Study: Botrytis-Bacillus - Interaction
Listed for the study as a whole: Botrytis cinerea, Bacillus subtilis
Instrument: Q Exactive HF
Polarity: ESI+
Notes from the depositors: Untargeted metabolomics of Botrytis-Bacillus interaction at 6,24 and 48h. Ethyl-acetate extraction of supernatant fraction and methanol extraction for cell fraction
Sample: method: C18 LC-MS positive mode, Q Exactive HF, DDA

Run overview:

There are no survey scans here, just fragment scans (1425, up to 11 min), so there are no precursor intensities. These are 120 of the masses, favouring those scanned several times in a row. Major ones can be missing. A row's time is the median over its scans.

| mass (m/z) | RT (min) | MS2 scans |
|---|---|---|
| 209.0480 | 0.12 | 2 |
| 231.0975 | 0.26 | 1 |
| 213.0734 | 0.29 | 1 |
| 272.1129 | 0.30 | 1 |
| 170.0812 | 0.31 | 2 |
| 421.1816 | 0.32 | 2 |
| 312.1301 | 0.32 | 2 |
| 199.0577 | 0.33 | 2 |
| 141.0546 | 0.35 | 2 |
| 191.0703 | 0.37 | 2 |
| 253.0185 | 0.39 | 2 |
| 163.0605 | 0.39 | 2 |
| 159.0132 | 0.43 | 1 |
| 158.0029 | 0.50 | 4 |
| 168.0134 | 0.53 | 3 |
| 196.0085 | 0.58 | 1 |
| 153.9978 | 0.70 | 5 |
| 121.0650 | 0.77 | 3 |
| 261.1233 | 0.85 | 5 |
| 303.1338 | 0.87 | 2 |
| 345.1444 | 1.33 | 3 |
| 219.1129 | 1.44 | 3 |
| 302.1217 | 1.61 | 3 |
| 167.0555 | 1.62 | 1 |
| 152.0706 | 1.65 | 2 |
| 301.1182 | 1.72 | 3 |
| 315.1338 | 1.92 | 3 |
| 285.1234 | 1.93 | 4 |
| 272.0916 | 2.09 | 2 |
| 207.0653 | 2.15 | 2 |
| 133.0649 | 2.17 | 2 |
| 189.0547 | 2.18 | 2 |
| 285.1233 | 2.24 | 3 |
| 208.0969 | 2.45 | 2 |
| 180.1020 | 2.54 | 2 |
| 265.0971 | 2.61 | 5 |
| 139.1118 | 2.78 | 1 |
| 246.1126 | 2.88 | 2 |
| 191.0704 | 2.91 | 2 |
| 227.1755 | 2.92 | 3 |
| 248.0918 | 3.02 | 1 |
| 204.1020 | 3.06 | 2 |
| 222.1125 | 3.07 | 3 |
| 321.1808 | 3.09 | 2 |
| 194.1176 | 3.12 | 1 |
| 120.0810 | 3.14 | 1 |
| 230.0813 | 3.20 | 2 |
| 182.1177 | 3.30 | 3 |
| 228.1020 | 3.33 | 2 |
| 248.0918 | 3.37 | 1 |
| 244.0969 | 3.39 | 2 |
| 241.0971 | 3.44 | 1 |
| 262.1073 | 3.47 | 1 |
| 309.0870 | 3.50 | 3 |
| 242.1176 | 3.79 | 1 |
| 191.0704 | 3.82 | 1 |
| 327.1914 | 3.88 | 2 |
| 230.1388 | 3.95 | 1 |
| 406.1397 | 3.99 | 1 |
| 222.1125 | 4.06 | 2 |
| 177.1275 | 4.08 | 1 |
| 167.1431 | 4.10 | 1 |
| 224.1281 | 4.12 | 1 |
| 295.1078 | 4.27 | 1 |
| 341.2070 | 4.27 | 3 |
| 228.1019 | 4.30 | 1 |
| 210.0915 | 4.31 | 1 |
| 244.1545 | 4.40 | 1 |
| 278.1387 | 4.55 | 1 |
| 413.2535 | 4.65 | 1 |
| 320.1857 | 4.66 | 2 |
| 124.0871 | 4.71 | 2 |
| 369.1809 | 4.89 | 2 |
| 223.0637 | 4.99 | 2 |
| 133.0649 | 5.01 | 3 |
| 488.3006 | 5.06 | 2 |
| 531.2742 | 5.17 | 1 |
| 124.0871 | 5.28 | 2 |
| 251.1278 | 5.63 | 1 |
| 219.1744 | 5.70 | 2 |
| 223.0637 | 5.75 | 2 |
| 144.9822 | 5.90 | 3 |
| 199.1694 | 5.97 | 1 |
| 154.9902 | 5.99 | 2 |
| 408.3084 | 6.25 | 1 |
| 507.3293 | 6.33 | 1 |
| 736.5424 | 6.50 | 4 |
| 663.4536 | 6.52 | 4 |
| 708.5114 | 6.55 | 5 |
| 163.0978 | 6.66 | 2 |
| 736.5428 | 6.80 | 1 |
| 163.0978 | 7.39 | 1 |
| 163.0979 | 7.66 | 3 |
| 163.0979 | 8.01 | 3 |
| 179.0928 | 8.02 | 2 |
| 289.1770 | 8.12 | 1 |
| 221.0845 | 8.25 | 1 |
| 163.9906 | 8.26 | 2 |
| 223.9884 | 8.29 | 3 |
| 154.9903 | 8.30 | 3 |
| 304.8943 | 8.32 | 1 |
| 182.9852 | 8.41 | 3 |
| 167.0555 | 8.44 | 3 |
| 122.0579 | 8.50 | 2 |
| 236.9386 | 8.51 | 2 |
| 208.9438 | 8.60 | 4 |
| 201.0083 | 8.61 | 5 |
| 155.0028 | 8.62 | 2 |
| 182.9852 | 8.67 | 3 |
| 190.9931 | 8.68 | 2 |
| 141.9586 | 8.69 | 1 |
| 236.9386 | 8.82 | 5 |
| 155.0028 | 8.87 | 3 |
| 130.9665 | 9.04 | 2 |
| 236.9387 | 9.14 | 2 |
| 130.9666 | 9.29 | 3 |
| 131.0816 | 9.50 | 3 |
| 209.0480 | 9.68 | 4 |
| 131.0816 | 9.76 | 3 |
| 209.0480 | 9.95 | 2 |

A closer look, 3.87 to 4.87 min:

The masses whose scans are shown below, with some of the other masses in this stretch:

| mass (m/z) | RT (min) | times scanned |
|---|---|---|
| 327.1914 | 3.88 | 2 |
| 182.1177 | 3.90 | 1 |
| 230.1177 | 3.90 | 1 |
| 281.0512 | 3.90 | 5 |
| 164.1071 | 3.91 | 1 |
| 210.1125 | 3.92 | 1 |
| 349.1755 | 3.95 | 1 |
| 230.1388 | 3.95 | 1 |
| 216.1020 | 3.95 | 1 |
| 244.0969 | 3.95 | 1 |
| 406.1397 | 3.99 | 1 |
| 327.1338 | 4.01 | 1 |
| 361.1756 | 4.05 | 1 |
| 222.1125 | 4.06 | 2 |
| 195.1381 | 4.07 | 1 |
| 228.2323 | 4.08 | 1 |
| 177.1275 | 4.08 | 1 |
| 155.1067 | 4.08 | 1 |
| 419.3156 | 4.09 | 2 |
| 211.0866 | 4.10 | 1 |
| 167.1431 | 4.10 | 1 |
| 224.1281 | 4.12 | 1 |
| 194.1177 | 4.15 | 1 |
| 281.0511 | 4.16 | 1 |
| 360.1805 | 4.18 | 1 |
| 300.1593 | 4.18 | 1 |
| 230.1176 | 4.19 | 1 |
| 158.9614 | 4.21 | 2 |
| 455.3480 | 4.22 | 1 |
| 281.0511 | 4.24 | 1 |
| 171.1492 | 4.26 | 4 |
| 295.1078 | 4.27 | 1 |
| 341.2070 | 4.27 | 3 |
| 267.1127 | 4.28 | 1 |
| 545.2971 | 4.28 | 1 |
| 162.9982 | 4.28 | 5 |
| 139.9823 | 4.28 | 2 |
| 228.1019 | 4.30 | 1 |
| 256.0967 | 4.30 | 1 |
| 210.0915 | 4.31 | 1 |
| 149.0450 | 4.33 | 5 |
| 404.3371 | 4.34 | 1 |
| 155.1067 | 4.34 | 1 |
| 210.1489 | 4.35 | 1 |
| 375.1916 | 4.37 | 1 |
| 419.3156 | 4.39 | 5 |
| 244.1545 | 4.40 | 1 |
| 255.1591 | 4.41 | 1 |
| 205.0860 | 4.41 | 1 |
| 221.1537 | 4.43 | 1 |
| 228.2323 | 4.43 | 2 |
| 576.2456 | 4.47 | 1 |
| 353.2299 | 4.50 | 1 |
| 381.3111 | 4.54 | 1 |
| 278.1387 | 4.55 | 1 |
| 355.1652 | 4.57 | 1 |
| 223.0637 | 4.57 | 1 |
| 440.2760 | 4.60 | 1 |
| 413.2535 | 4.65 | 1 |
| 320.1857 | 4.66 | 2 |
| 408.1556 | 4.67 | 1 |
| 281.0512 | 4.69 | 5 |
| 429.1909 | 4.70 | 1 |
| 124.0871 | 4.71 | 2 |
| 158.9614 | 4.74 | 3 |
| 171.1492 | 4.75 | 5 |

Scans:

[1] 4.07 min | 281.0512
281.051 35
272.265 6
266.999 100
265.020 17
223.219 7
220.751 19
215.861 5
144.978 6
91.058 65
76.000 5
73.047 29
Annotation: Reads as siloxane background ion. Confidence 0.95.

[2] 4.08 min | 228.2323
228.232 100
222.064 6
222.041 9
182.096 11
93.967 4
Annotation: Tentative composition C14H30NO+. A better scan would help confirm this.

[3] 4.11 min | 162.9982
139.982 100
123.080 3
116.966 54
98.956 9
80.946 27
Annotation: Reads as inorganic or metal-containing ion. Confidence 0.80.

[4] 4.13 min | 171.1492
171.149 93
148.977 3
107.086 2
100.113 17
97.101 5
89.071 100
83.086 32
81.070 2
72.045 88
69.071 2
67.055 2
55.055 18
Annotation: C9H19N2O+; most likely C9H18N2O as [M+H]+. No structure assigned. Confidence 0.89.
Structure candidates for C9H18N2O [M+H]+, most likely first:
- 3-Cyclohexyl-1,1-dimethylurea, CN(C)C(=O)NC1CCCCC1: 0.28
- other: 0.72
Assigned peaks:
- m/z 171.149 precursor
- m/z 100.113 C6H14N+
- m/z 97.101 C7H13+
- m/z 89.071 C3H9N2O+
- m/z 83.086 C6H11+
- m/z 72.045 C3H6NO+
- m/z 55.055 C4H7+

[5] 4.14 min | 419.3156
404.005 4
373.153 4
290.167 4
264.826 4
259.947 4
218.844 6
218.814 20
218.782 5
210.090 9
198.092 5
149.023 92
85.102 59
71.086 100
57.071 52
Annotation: C26H43O4+; most likely C26H42O4 as [M+H]+. No structure assigned. Confidence 0.96. Class: Benzene and substituted derivatives.
Assigned peaks:
- m/z 149.023 C8H5O3+
- m/z 85.102 C6H13+
- m/z 71.086 C5H11+
- m/z 57.071 C4H9+

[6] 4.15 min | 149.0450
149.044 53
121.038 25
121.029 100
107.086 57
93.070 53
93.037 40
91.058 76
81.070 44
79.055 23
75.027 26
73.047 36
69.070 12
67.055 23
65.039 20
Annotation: Low-mass fragments fit 79.055 C6H7+. Formula: undetermined. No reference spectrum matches.

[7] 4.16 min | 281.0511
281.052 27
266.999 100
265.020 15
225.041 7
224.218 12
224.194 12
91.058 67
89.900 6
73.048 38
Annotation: Reads as siloxane background ion. Confidence 0.95.

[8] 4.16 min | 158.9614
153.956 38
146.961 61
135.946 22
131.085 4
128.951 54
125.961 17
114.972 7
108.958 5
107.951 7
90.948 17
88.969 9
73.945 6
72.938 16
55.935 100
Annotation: Reads as salt cluster ion. Confidence 0.80.

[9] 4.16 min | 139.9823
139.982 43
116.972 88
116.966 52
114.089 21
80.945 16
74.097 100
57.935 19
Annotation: Reads as inorganic or metal-containing ion. Confidence 0.80.

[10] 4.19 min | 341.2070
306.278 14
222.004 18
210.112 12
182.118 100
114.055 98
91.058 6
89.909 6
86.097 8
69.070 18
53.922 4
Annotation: C17H29N2O5+; most likely C17H28N2O5 as [M+H]+. No structure assigned. Confidence 0.88. Class: Carboxylic acids and derivatives.
Assigned peaks:
- m/z 210.112 C11H16NO3+
- m/z 182.118 C10H16NO2+
- m/z 114.055 C5H8NO2+
- m/z 86.097 C5H12N+
- m/z 69.070 C5H9+

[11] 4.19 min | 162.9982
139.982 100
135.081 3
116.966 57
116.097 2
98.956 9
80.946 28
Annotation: Reads as inorganic or metal-containing ion. Confidence 0.80.

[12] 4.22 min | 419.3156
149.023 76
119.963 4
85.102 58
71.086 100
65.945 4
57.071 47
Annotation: C26H43O4+; most likely C26H42O4 as [M+H]+. No structure assigned. Confidence 0.98. Class: Benzene and substituted derivatives.
Assigned peaks:
- m/z 149.023 C8H5O3+
- m/z 85.102 C6H13+
- m/z 71.086 C5H11+
- m/z 57.071 C4H9+

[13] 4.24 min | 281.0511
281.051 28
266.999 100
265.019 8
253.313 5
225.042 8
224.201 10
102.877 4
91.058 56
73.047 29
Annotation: Reads as siloxane background ion. Confidence 0.95.

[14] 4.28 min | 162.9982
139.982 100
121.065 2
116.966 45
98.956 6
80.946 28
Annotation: Reads as inorganic or metal-containing ion. Confidence 0.80.

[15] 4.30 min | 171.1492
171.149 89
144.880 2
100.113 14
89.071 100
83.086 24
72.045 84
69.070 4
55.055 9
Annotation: C9H19N2O+; most likely C9H18N2O as [M+H]+. No structure assigned. Confidence 0.90.
Structure candidates for C9H18N2O [M+H]+, most likely first:
- 3-Cyclohexyl-1,1-dimethylurea, CN(C)C(=O)NC1CCCCC1: 0.28
- other: 0.72
Assigned peaks:
- m/z 171.149 precursor
- m/z 100.113 C6H14N+
- m/z 89.071 C3H9N2O+
- m/z 83.086 C6H11+
- m/z 72.045 C3H6NO+
- m/z 69.070 C5H9+
- m/z 55.055 C4H7+

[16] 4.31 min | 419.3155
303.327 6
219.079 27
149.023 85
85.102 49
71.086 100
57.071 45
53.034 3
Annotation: C26H43O4+; most likely C26H42O4 as [M+H]+. No structure assigned. Confidence 0.97. Class: Benzene and substituted derivatives.
Assigned peaks:
- m/z 149.023 C8H5O3+
- m/z 85.102 C6H13+
- m/z 71.086 C5H11+
- m/z 57.071 C4H9+

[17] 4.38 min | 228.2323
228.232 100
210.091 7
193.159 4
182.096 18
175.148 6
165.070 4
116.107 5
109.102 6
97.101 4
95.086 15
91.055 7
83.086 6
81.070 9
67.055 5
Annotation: C14H30NO+; most likely C14H29NO as [M+H]+. No structure assigned.

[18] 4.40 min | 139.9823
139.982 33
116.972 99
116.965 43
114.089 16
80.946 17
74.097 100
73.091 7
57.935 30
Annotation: Reads as inorganic or metal-containing ion. Confidence 0.80.

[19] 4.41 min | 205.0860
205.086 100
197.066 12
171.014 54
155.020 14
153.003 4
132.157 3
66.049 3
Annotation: Tentative composition C12H13O3+. This ion alone may not settle the call.

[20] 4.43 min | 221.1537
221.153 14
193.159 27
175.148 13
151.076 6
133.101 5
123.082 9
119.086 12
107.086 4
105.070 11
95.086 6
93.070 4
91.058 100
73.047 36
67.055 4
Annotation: Ion formula C14H21O2+; adduct and structure open. Much of the strong signal is not assigned to this ion.

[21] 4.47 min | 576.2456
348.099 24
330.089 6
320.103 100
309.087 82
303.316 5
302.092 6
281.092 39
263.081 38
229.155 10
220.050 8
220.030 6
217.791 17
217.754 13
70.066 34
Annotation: C30H34N5O7+; most likely C30H33N5O7 as [M+H]+. No structure assigned. Confidence 0.75. Class: Carboxylic acids and derivatives.
Assigned peaks:
- m/z 348.099 C19H14N3O4+
- m/z 330.089 C19H12N3O3+
- m/z 320.103 C18H14N3O3+
- m/z 309.087 C15H11N5O3+•
- m/z 281.092 C14H11N5O2+•
- m/z 263.081 C14H9N5O+•
- m/z 229.155 C11H21N2O3+
- m/z 70.066 C4H8N+

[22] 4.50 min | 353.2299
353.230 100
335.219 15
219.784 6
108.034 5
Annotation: Tentative composition C18H34NaO5+.

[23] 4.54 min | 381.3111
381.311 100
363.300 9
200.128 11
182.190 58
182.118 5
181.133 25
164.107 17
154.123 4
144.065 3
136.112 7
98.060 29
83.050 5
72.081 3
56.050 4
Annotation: C22H41N2O3+; most likely C22H40N2O3 as [M+H]+. No structure assigned. Confidence 0.87.
Structure candidates for C22H40N2O3 [M+H]+, most likely first:
- CC1(C)CC2(CC(C)(C)N1O)OC1(CCCCCCCCCCC1)NC2=O: 0.29
- CC1(C)CC2(CC(C)(CO)N1)OC1(CCCCCCCCCCC1)NC2=O (in silico): 0.04
- other: 0.67
Assigned peaks:
- m/z 381.311 precursor
- m/z 200.128 C10H18NO3+
- m/z 182.190 C12H24N+
- m/z 182.118 C10H16NO2+
- m/z 181.133 C10H17N2O+
- m/z 164.107 C10H14NO+
- m/z 154.123 C9H16NO+
- m/z 144.065 C6H10NO3+
- m/z 136.112 C9H14N+
- m/z 98.060 C5H8NO+
- m/z 83.050 C5H7O+
- m/z 72.081 C4H10N+
- m/z 56.050 C3H6N+

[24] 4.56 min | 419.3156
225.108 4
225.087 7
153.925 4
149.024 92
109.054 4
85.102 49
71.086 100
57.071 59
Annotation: C26H43O4+; most likely C26H42O4 as [M+H]+. No structure assigned. Confidence 0.98. Class: Benzene and substituted derivatives.
Assigned peaks:
- m/z 149.024 C8H5O3+
- m/z 85.102 C6H13+
- m/z 71.086 C5H11+
- m/z 57.071 C4H9+

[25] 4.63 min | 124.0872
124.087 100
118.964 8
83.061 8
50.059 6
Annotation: Ion formula C6H10N3+; adduct and structure open. A better scan would help confirm this.

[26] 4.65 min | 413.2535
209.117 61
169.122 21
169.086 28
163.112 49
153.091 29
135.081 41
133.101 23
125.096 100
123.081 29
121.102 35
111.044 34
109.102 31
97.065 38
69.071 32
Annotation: C22H37O7+; most likely C22H36O7 as [M+H]+. No structure assigned. Confidence 0.84.
Assigned peaks:
- m/z 209.117 C12H17O3+
- m/z 169.122 C10H17O2+
- m/z 169.086 C9H13O3+
- m/z 163.112 C11H15O+
- m/z 153.091 C9H13O2+
- m/z 135.081 C9H11O+
- m/z 133.101 C10H13+
- m/z 125.096 C8H13O+
- m/z 123.081 C8H11O+
- m/z 121.102 C9H13+
- m/z 111.044 C6H7O2+
- m/z 109.102 C8H13+
- m/z 97.065 C6H9O+
- m/z 69.071 C5H9+

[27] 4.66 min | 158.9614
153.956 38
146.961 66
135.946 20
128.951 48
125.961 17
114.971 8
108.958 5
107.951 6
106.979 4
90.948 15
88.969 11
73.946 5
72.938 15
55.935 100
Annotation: Reads as salt cluster ion. Confidence 0.80.

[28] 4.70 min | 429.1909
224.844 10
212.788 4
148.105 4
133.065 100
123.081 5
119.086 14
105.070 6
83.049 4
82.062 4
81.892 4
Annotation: Tentative composition C24H29O7+. Confidence 0.88.
Assigned peaks:
- m/z 133.065 C9H9O+
- m/z 123.081 C8H11O+
- m/z 119.086 C9H11+
- m/z 105.070 C8H9+
- m/z 83.049 C5H7O+

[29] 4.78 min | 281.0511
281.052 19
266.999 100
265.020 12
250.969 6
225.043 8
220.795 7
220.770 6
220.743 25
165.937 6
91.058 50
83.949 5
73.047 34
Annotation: Reads as siloxane background ion. Confidence 0.95.

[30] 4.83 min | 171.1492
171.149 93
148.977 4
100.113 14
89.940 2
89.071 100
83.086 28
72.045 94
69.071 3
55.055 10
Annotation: C9H19N2O+; most likely C9H18N2O as [M+H]+. No structure assigned. Confidence 0.90.
Structure candidates for C9H18N2O [M+H]+, most likely first:
- 3-Cyclohexyl-1,1-dimethylurea, CN(C)C(=O)NC1CCCCC1: 0.28
- other: 0.72
Assigned peaks:
- m/z 171.149 precursor
- m/z 100.113 C6H14N+
- m/z 89.071 C3H9N2O+
- m/z 83.086 C6H11+
- m/z 72.045 C3H6NO+
- m/z 55.055 C4H7+

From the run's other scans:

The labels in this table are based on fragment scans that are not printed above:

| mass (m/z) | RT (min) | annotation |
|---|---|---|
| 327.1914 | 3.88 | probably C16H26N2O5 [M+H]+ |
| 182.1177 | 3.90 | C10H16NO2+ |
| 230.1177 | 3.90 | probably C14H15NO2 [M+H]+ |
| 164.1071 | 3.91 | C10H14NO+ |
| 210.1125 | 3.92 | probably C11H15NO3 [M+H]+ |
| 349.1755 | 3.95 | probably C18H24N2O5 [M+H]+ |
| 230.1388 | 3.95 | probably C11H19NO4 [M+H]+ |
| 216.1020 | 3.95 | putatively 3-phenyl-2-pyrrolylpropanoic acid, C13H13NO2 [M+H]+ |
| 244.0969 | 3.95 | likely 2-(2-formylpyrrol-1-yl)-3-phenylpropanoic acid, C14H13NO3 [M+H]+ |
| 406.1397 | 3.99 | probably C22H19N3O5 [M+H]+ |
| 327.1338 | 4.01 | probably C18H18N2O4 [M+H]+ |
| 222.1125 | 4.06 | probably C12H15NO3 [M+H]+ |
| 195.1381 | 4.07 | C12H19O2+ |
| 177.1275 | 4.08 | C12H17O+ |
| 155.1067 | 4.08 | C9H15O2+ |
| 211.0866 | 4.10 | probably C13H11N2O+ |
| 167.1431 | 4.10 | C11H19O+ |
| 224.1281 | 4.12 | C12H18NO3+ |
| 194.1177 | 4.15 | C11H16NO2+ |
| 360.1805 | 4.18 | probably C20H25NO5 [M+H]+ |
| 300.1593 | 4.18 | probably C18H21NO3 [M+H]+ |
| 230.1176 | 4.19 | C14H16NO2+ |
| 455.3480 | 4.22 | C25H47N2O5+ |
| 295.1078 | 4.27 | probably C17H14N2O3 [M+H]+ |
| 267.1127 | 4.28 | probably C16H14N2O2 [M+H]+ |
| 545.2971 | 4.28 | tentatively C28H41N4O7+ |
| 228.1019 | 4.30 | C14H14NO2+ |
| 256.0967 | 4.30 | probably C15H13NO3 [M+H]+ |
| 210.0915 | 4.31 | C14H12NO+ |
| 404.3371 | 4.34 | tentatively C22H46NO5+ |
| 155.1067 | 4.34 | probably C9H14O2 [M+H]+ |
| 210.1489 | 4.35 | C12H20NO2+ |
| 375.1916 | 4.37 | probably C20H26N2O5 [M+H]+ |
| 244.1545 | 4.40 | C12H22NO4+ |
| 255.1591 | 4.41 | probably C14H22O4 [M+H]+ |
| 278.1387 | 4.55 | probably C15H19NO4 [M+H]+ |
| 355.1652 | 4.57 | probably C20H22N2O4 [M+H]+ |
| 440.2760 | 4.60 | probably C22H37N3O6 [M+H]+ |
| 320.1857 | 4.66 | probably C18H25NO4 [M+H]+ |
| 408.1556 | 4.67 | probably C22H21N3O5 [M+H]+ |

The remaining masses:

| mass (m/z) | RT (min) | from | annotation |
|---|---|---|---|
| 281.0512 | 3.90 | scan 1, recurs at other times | probably a siloxane background ion (perhaps background, or a peak's tail) |
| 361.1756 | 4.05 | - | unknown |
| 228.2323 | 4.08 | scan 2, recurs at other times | tentatively C14H30NO+ (perhaps background, or a peak's tail) |
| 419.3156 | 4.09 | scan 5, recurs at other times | probably C26H42O4 [M+H]+ (perhaps background, or a peak's tail) |
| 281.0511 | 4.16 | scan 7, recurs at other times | probably a siloxane background ion (perhaps background, or a peak's tail) |
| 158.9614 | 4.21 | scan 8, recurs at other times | probably a salt cluster ion (perhaps background, or a peak's tail) |
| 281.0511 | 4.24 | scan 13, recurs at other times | probably a siloxane background ion (perhaps background, or a peak's tail) |
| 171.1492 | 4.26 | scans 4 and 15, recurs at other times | probably C9H18N2O [M+H]+ (perhaps background, or a peak's tail) |
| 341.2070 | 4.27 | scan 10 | probably C17H28N2O5 [M+H]+ |
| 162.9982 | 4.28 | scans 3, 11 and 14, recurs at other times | probably an inorganic or metal-containing ion (perhaps background, or a peak's tail) |
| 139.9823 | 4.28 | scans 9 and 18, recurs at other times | probably an inorganic or metal-containing ion (perhaps background, or a peak's tail) |
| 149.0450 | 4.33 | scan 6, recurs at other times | unknown (perhaps background, or a peak's tail) |
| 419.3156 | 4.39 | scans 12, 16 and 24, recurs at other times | probably C26H42O4 [M+H]+ (perhaps background, or a peak's tail) |
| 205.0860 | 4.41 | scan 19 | tentatively C12H13O3+ |
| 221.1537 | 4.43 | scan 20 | probably C14H21O2+ (the spectrum may be mixed) |
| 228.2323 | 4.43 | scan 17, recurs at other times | probably C14H29NO [M+H]+ (perhaps background, or a peak's tail) |
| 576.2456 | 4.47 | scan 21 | probably C30H33N5O7 [M+H]+ |
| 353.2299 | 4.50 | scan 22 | tentatively C18H34NaO5+ |
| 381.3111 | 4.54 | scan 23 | probably C22H40N2O3 [M+H]+ |
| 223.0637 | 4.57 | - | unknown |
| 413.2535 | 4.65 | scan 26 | probably C22H36O7 [M+H]+ |
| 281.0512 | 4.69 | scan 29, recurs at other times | probably a siloxane background ion (perhaps background, or a peak's tail) |
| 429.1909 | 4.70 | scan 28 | tentatively C24H29O7+ |
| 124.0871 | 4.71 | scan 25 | probably C6H10N3+ |
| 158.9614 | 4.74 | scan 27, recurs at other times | probably a salt cluster ion (perhaps background, or a peak's tail) |
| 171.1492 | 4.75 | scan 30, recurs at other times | probably C9H18N2O [M+H]+ (perhaps background, or a peak's tail) |